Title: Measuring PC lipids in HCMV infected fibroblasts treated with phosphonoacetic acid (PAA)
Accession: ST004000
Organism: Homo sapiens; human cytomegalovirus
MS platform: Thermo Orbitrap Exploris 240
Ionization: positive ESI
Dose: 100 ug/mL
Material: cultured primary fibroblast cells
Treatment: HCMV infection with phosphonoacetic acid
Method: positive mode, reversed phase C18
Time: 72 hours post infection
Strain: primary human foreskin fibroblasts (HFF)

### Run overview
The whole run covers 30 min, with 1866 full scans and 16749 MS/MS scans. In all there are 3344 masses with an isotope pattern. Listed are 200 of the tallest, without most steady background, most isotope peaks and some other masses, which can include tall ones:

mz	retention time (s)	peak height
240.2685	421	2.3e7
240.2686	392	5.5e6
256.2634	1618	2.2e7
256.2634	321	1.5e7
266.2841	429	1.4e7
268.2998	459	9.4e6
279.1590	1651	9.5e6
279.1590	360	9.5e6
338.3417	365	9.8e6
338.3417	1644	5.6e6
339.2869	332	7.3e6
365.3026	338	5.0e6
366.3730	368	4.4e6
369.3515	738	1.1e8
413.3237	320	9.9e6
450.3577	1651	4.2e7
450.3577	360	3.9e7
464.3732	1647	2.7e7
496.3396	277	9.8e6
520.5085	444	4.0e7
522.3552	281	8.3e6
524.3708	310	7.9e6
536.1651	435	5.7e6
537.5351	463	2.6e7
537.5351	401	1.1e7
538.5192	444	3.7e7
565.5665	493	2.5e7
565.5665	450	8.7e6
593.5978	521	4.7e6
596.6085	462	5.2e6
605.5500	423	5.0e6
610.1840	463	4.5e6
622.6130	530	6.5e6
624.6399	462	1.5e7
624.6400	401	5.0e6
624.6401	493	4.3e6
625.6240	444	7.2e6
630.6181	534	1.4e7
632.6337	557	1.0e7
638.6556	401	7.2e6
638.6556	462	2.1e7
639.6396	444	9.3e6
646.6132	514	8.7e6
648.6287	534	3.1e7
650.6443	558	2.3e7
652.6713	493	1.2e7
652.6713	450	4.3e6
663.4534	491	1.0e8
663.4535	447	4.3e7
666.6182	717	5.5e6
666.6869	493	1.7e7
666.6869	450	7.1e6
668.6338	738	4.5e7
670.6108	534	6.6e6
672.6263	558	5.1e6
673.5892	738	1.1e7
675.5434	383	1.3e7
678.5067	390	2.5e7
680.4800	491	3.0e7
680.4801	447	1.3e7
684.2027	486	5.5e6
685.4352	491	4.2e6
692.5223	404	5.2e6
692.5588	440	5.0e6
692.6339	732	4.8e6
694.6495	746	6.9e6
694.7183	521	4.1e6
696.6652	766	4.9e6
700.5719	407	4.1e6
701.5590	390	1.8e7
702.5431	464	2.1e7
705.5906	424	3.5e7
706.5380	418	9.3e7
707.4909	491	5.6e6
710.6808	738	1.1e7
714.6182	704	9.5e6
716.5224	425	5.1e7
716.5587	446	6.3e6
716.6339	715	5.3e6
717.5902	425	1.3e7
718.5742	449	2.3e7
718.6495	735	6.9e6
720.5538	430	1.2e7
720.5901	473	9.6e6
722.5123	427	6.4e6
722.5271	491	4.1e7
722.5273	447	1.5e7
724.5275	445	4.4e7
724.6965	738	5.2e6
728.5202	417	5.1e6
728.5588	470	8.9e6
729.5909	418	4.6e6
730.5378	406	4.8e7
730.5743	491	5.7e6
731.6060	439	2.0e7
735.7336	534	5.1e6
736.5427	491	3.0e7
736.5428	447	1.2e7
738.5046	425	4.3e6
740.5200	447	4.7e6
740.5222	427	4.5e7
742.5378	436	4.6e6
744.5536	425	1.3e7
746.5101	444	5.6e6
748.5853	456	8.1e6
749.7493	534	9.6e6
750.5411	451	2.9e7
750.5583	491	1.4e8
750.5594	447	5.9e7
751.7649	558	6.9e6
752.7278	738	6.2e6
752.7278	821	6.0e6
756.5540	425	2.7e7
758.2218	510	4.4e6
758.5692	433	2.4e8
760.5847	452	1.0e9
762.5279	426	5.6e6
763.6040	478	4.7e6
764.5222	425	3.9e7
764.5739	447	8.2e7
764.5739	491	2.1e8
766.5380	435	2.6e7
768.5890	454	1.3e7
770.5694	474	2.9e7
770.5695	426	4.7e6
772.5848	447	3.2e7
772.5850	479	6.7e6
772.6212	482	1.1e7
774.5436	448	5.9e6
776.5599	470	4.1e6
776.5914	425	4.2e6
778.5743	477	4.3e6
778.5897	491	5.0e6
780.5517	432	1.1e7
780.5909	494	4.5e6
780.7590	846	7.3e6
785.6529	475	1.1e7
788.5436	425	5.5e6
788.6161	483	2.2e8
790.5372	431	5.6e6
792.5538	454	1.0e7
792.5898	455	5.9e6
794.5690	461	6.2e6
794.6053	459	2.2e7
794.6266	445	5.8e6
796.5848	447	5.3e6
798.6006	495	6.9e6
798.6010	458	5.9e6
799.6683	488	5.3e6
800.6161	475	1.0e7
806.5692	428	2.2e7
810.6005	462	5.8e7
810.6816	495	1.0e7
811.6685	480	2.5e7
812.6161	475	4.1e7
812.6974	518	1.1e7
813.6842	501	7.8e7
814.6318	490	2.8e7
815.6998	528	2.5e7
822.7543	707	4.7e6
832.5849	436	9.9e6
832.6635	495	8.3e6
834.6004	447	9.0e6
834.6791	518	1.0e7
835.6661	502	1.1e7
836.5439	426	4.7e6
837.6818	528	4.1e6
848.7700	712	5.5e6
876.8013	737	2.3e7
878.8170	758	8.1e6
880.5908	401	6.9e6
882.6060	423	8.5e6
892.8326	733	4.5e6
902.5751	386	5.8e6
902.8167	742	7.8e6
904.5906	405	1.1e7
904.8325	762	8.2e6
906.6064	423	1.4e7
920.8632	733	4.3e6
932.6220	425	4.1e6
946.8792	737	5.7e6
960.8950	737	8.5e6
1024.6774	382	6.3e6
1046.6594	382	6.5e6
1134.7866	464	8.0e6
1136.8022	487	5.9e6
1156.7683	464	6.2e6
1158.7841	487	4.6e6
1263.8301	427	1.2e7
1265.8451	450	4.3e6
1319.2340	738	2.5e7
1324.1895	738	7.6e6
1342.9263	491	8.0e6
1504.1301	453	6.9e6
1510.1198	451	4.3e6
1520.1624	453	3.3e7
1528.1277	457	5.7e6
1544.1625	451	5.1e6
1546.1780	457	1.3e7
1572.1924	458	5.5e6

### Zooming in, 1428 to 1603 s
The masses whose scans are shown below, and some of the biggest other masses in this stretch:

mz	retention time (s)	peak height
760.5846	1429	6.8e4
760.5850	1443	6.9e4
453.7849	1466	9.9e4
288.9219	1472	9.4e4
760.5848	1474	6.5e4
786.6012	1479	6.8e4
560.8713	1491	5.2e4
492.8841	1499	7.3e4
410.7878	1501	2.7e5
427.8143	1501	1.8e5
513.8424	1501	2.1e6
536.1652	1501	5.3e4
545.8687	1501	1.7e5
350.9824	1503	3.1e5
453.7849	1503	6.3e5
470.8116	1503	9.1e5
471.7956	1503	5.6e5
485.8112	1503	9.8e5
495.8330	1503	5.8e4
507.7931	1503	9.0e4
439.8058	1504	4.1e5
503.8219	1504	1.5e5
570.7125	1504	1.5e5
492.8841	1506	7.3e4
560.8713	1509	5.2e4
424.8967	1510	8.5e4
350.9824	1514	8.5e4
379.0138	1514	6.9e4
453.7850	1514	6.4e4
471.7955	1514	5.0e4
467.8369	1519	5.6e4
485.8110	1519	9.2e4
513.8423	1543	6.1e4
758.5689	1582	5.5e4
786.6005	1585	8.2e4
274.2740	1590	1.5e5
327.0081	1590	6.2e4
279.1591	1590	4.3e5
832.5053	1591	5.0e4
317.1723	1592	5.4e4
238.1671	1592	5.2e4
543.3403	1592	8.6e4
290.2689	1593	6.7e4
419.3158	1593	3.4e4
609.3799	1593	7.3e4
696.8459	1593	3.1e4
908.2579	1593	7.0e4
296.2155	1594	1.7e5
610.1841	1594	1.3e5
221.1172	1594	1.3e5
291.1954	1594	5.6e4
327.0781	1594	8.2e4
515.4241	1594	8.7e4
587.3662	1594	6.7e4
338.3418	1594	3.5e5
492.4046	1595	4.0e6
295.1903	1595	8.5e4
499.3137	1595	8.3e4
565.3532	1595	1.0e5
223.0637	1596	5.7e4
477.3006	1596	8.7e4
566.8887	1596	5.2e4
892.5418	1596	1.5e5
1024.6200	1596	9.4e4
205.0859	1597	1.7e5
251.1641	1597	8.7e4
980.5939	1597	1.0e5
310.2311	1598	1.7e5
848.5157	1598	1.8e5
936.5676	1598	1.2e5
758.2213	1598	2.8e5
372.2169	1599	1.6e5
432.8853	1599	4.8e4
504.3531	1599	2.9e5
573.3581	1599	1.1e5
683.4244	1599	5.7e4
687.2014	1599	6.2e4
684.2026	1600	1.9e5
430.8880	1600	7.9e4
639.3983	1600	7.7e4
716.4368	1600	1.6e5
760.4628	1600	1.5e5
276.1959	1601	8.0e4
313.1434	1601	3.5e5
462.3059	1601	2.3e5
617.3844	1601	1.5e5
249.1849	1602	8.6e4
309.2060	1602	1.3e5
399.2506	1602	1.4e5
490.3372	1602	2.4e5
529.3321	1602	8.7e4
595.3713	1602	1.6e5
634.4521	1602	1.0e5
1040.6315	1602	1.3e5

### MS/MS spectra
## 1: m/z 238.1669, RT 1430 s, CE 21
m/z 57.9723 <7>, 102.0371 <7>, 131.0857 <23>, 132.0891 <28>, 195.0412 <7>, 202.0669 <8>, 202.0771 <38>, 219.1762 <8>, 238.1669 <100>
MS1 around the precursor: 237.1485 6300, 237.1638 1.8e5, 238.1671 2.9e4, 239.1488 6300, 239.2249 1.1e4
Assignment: Best ion formula, uncertain: C18H21+. What was isolated is the M+1 isotope of that ion.

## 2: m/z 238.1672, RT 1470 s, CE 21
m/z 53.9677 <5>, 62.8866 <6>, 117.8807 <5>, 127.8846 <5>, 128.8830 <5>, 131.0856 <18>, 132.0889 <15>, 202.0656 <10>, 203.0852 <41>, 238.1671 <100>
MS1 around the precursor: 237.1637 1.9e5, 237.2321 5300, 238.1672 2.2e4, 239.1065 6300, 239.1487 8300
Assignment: Best ion formula, uncertain: C18H21+. What was isolated is the M+1 isotope of that ion.

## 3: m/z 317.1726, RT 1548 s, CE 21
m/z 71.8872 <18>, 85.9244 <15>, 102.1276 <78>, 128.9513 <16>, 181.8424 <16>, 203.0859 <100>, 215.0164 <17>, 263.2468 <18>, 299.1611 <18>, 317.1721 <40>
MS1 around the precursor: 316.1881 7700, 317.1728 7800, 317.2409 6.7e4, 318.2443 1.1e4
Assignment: No confident match or formula. The spectrum may be mixed.

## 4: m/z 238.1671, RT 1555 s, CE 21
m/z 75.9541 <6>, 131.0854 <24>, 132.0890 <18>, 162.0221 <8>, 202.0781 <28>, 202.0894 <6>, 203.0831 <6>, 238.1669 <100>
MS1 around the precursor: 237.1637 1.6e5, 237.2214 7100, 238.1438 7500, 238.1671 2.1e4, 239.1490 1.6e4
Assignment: The ion is C18H21+. What was isolated is the M+1 isotope of that ion.

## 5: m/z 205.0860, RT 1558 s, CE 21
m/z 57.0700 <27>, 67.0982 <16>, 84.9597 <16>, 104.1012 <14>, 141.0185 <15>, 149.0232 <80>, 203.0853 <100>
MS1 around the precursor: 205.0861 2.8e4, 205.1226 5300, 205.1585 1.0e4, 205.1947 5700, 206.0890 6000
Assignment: Best ion formula, uncertain: C12H13O3+.

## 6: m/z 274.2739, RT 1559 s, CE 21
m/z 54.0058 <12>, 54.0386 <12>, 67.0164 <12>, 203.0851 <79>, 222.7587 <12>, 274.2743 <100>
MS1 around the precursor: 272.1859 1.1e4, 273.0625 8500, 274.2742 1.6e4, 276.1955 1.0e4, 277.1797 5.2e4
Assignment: Best ion formula, uncertain: C16H36NO2+. Some main peaks are unassigned, so the spectrum may be mixed.

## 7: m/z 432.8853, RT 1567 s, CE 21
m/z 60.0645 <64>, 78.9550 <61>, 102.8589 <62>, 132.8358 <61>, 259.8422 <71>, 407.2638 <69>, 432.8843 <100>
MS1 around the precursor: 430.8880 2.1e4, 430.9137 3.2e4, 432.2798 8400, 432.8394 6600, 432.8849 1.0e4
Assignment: Reads as inorganic or metal-containing ion. Confidence 0.65. The spectrum may be mixed.

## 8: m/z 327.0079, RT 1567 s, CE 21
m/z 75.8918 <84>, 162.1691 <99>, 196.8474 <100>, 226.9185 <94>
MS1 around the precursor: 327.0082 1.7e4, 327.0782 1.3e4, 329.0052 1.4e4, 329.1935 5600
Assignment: Reads as inorganic or metal-containing ion. Confidence 0.65.

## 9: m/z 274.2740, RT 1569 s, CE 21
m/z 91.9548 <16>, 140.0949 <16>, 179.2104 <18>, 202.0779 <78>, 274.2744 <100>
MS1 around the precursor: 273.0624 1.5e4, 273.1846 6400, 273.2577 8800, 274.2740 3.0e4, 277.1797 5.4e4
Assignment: Best ion formula, uncertain: C16H36NO2+. Some main peaks are unassigned, so the spectrum may be mixed.

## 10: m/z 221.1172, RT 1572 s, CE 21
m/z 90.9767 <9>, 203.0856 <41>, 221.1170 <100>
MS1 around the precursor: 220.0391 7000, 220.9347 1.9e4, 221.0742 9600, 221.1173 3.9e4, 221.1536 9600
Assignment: Best ion formula, uncertain: C13H17O3+. Possibly formed in the source.

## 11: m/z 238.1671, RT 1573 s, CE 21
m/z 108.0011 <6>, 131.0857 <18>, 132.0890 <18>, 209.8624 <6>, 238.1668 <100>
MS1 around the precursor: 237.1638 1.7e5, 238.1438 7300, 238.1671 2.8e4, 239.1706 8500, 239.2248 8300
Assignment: The ion is C18H21+. What was isolated is the M+1 isotope of that ion.

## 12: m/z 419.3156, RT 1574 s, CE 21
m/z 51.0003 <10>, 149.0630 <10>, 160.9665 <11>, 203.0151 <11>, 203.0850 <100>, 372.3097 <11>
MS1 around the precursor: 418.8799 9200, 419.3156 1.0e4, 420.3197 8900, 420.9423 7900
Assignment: Unassigned.

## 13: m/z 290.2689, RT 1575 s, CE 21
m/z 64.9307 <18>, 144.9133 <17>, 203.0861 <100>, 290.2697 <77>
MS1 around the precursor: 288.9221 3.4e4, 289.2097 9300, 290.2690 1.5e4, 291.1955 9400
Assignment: Best ion formula, uncertain: C16H36NO3+. Some main peaks are unassigned, so the spectrum may be mixed.

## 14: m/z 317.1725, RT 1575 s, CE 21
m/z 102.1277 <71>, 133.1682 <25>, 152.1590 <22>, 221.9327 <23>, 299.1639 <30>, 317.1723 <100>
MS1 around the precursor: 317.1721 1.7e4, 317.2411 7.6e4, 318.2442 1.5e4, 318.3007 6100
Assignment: Best ion formula, uncertain: C17H26NaO4+. Another ion of the same compound would help confirm this. Some main peaks are unassigned, so the spectrum may be mixed. The spectrum may be mixed.

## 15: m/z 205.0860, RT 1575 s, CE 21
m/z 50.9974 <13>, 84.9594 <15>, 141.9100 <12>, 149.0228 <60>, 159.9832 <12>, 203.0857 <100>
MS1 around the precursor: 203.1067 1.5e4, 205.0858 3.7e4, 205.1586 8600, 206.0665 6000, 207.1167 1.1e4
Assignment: Best ion formula, uncertain: C12H13O3+. This scan alone may not settle the call.

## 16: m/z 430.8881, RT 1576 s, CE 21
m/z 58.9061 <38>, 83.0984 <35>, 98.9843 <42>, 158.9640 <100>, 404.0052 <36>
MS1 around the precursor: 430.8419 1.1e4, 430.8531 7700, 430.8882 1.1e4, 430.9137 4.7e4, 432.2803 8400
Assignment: Reads as inorganic or metal-containing ion. Confidence 0.65. The spectrum may be mixed.

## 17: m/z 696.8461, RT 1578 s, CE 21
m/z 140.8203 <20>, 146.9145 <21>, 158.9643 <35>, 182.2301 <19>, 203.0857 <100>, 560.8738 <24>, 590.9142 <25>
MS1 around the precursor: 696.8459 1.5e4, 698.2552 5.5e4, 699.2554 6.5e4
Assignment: Reads as inorganic or metal-containing ion. Confidence 0.65.

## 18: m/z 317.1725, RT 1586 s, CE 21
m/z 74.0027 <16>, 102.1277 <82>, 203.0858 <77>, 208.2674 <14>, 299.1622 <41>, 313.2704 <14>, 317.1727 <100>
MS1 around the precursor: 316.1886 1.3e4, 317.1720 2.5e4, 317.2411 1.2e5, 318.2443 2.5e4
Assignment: Best ion formula, uncertain: C17H26NaO4+. Another ion of the same compound would help confirm this. Some main peaks are unassigned, so the spectrum may be mixed. The spectrum may be mixed.

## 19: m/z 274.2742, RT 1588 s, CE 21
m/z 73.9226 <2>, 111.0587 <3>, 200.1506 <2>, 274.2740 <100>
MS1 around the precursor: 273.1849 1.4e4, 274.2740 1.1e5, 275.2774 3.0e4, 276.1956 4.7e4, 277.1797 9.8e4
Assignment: Best ion formula, uncertain: C16H36NO2+.

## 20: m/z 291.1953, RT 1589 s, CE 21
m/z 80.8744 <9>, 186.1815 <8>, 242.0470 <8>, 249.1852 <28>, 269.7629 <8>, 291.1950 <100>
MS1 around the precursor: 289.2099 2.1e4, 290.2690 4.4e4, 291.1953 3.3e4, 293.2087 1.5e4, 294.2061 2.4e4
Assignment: Best ion formula, uncertain: C18H27O3+.

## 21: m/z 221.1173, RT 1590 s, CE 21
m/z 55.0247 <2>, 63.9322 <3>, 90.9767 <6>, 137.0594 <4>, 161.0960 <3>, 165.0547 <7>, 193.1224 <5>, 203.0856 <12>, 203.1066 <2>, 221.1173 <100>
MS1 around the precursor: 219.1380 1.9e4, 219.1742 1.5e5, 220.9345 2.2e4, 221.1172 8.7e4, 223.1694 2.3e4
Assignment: The ion is C13H17O3+. This scan alone may not settle the call.

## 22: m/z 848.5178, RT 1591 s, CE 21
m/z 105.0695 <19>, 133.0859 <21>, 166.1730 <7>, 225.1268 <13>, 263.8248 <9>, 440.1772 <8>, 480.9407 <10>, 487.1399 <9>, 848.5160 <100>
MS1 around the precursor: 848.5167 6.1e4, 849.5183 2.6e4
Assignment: Best ion formula, uncertain: C46H74NO13+. This scan alone may not settle the call. Confidence 0.81.
Peak assignments: m/z 848.5160 C46H74NO13+ precursor; m/z 225.1268 C16H17O+; m/z 105.0695 C8H9+

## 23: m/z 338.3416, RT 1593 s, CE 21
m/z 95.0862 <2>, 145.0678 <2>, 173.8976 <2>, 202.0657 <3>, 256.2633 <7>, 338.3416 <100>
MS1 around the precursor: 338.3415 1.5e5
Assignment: Best ion formula, uncertain: C22H44NO+. Confidence 0.89.
Chance of each structure for C22H43NO [M+H]+: 0.37 N-cyclohexylhexadecanamide, CCCCCCCCCCCCCCCC(=O)NC1CCCCC1; 0.63 other
Peak assignments: m/z 338.3416 C22H44NO+ precursor; m/z 256.2633 C16H34NO+ (loss of C6H10); m/z 95.0862 C7H11+

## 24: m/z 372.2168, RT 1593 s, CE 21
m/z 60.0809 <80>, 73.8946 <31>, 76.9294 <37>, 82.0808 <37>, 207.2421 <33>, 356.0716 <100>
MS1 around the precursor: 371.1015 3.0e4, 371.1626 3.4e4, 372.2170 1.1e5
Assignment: Best ion formula, uncertain: C22H30NO4+. This scan alone may not settle the call.

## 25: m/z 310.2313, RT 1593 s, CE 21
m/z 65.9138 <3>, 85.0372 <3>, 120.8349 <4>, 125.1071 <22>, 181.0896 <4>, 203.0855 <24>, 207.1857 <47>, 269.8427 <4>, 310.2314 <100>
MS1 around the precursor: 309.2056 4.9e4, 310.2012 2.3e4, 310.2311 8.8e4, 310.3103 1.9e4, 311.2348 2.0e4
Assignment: Tentatively N,N'-dicyclohexylthiomorpholine-4-carboximidamide, C1CCC(N=C(NC2CCCCC2)N2CCSCC2)CC1 (C17H31N3S, [M+H]+). This scan alone may not settle the call. Confidence 0.52.
Chance of each structure for C17H31N3S [M+H]+: 0.52 N,N'-dicyclohexylthiomorpholine-4-carboximidamide, C1CCC(N=C(NC2CCCCC2)N2CCSCC2)CC1; 0.48 other
Peak assignments: m/z 310.2314 C17H32N3S+ precursor; m/z 207.1857 C13H23N2+; m/z 125.1071 C7H13N2+

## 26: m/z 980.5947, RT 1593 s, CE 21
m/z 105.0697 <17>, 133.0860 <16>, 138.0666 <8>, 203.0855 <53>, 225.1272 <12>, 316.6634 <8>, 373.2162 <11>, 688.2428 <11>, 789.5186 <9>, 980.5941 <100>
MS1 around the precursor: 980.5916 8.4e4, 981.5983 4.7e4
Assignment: Unassigned.

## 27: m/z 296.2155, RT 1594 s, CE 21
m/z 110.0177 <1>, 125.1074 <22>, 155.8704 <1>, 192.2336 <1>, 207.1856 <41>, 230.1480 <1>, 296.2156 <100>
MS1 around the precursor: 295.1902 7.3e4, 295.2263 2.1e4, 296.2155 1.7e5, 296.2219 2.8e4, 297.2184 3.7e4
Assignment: Formula candidates: C16H30N3S+ 0.79. The first would be C16H29N3S as [M+H]+. Under C16H30N3S+: fragments: 207.1856 C13H23N2+, 125.1074 C7H13N2+.

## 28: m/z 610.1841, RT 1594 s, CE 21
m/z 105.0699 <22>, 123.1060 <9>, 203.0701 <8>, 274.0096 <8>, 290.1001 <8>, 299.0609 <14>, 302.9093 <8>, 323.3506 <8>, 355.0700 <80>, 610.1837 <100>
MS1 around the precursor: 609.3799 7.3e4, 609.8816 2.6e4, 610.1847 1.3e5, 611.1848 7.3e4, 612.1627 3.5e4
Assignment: Reads as siloxane background ion. This scan alone may not settle the call. Confidence 0.93.

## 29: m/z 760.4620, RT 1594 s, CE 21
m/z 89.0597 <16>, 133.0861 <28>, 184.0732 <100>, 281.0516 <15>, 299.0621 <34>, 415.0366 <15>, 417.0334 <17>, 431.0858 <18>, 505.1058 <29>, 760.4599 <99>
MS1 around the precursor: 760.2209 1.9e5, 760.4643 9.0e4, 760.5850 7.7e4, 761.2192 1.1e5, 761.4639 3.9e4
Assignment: Unknown. The spectrum may be mixed.

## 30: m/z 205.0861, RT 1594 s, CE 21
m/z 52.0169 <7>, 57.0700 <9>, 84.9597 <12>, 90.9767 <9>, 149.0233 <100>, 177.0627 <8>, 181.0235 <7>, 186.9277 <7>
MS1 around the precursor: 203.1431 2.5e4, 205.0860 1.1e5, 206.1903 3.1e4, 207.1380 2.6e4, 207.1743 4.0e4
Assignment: Best ion formula, uncertain: C12H13O3+. Confidence 0.75.
Peak assignments: m/z 149.0233 C8H5O3+ (loss of C4H8); m/z 57.0700 C4H9+

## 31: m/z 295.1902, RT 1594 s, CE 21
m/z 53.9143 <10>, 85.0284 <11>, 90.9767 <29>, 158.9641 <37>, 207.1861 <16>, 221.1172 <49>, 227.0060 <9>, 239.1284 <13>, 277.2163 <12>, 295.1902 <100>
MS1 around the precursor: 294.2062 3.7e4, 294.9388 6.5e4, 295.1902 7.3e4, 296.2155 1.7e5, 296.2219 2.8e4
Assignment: The ion is C17H27O4+. The spectrum may be mixed.

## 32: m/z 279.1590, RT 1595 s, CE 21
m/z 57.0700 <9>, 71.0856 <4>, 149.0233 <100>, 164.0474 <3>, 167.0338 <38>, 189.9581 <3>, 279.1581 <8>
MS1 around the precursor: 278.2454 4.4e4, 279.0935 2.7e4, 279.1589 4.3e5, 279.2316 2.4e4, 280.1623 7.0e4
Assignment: Tentatively MEHP, CCCCC(CC)COC(=O)c1ccccc1C(=O)O (C16H22O4, [M+H]+). Confidence 0.67.
Chance of each structure for C16H22O4 [M+H]+: 0.67 MEHP, CCCCC(CC)COC(=O)c1ccccc1C(=O)O; 0.04 Octyl hydrogen phthalate, CCCCCCCCOC(=O)c1ccccc1C(=O)O; 0.29 other
Peak assignments: m/z 279.1581 C16H23O4+ precursor; m/z 167.0338 C8H7O4+; m/z 149.0233 C8H5O3+; m/z 57.0700 C4H9+

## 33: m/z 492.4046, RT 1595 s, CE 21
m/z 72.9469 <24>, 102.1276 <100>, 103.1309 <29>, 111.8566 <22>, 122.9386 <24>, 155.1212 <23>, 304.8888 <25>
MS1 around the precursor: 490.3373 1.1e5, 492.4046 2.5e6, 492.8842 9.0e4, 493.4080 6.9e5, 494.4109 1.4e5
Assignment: Best ion formula, uncertain: C30H54NO4+. This scan alone may not settle the call. Some main peaks are unassigned, so the spectrum may be mixed.

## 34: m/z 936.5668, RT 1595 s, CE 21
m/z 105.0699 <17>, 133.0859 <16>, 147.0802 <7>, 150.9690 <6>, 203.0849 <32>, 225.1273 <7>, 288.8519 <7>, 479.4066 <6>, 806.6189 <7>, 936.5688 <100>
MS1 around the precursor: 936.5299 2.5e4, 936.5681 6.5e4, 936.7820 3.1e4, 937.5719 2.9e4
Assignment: Unknown.

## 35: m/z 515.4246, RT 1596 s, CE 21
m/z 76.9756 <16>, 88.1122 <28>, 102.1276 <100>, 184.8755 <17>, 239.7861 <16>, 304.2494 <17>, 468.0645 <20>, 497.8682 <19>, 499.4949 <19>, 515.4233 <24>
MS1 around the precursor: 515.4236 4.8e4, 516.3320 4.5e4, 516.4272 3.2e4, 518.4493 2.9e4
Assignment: Not annotated.

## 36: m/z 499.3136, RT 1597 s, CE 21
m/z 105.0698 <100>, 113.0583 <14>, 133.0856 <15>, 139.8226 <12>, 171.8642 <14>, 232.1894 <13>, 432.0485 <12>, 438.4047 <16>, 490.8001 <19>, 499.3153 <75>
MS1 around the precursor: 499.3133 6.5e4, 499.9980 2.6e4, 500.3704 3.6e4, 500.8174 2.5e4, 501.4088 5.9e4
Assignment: No annotation.

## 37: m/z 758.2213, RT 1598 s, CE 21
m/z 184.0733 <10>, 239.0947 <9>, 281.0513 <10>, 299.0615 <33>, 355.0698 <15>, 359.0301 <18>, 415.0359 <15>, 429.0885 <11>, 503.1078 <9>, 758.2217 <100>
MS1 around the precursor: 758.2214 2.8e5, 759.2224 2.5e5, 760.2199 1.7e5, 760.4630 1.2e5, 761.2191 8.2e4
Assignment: Unassigned.

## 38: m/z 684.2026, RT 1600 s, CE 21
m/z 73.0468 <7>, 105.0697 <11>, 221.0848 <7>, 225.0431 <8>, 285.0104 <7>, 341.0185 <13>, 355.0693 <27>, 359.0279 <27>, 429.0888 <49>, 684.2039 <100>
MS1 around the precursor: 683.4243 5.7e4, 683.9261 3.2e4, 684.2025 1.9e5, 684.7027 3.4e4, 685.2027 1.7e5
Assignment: Reads as siloxane background ion. Confidence 0.95.

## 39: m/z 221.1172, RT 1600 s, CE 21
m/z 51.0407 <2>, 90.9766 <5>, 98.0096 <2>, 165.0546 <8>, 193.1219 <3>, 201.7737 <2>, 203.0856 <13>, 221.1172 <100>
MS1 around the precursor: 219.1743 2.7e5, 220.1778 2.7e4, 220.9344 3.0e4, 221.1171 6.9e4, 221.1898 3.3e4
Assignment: The ion is C13H17O3+. This scan alone may not settle the call.

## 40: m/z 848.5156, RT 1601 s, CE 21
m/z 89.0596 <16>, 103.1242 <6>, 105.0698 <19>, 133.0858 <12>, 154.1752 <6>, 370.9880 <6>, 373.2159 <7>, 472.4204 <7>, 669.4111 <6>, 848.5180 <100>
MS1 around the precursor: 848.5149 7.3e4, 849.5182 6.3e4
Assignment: Best ion formula, uncertain: C46H74NO13+. This scan alone may not settle the call. Confidence 0.82.
Peak assignments: m/z 848.5180 C46H74NO13+ precursor; m/z 373.2159 C26H29O2+; m/z 370.9880 C13H7O13+; m/z 105.0698 C8H9+

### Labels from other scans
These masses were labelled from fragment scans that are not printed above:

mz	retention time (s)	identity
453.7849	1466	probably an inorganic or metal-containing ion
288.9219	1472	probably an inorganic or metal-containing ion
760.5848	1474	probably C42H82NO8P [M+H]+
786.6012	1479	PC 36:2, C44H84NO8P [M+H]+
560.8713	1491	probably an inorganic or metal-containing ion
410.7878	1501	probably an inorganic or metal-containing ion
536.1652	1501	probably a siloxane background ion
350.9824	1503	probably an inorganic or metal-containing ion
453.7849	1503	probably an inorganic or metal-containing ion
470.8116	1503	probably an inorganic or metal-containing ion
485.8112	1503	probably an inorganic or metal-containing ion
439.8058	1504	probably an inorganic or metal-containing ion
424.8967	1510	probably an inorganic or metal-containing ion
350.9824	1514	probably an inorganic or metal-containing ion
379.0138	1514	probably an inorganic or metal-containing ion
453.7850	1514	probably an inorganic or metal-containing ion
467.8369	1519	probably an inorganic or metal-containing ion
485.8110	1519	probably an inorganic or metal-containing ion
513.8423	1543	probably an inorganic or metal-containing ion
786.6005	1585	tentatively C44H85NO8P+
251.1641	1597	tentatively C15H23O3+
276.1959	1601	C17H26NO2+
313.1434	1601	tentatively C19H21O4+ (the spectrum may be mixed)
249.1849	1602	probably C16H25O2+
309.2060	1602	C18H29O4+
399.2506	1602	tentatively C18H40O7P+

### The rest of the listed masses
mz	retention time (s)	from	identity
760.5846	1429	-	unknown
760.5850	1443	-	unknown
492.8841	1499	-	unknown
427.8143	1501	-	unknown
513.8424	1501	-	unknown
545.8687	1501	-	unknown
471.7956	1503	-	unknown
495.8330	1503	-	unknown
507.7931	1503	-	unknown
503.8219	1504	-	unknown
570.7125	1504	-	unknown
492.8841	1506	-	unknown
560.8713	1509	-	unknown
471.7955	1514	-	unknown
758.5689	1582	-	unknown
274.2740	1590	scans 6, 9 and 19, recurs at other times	tentatively C16H36NO2+ (the spectrum may be mixed) (perhaps background, or a peak's tail)
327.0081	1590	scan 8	probably an inorganic or metal-containing ion
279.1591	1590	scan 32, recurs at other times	tentatively MEHP, C16H22O4 [M+H]+, usually a lab contaminant (perhaps background, or a peak's tail)
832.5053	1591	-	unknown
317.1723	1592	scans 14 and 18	tentatively C17H26NaO4+ (the spectrum may be mixed)
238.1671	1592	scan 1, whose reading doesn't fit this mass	unknown
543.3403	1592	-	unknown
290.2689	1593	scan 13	tentatively C16H36NO3+ (the spectrum may be mixed)
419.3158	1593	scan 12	unknown
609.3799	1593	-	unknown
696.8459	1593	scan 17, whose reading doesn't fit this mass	unknown
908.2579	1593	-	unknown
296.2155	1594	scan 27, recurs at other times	unknown (perhaps background, or a peak's tail)
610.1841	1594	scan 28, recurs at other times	probably a siloxane background ion (perhaps background, or a peak's tail)
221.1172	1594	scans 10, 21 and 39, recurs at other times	tentatively C13H17O3+ (perhaps background, or a peak's tail)
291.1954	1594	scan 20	tentatively C18H27O3+
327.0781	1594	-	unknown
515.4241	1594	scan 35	unknown
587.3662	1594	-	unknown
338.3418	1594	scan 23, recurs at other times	tentatively C22H44NO+ (perhaps background, or a peak's tail)
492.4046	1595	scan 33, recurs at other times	tentatively C30H54NO4+ (the spectrum may be mixed) (perhaps background, or a peak's tail)
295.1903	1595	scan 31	probably C17H27O4+ (the spectrum may be mixed)
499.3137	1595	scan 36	unknown
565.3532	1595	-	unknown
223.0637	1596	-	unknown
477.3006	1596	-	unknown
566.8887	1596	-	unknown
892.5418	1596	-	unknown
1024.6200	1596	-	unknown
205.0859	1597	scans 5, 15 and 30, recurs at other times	tentatively C12H13O3+ (perhaps background, or a peak's tail)
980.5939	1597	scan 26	unknown
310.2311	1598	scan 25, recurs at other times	tentatively N,N'-dicyclohexylthiomorpholine-4-carboximidamide, C17H31N3S [M+H]+ (perhaps background, or a peak's tail)
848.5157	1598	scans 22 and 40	tentatively C46H74NO13+
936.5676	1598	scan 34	unknown
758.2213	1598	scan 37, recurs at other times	unknown (perhaps background, or a peak's tail)
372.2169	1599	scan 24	tentatively C22H30NO4+
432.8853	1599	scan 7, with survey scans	probably an isotope peak of 430.8880
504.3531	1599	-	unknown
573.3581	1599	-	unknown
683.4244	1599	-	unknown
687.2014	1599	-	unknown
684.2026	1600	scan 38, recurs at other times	probably a siloxane background ion (perhaps background, or a peak's tail)
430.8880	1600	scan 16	probably an inorganic or metal-containing ion
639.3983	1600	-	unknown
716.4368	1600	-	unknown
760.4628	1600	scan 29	unknown
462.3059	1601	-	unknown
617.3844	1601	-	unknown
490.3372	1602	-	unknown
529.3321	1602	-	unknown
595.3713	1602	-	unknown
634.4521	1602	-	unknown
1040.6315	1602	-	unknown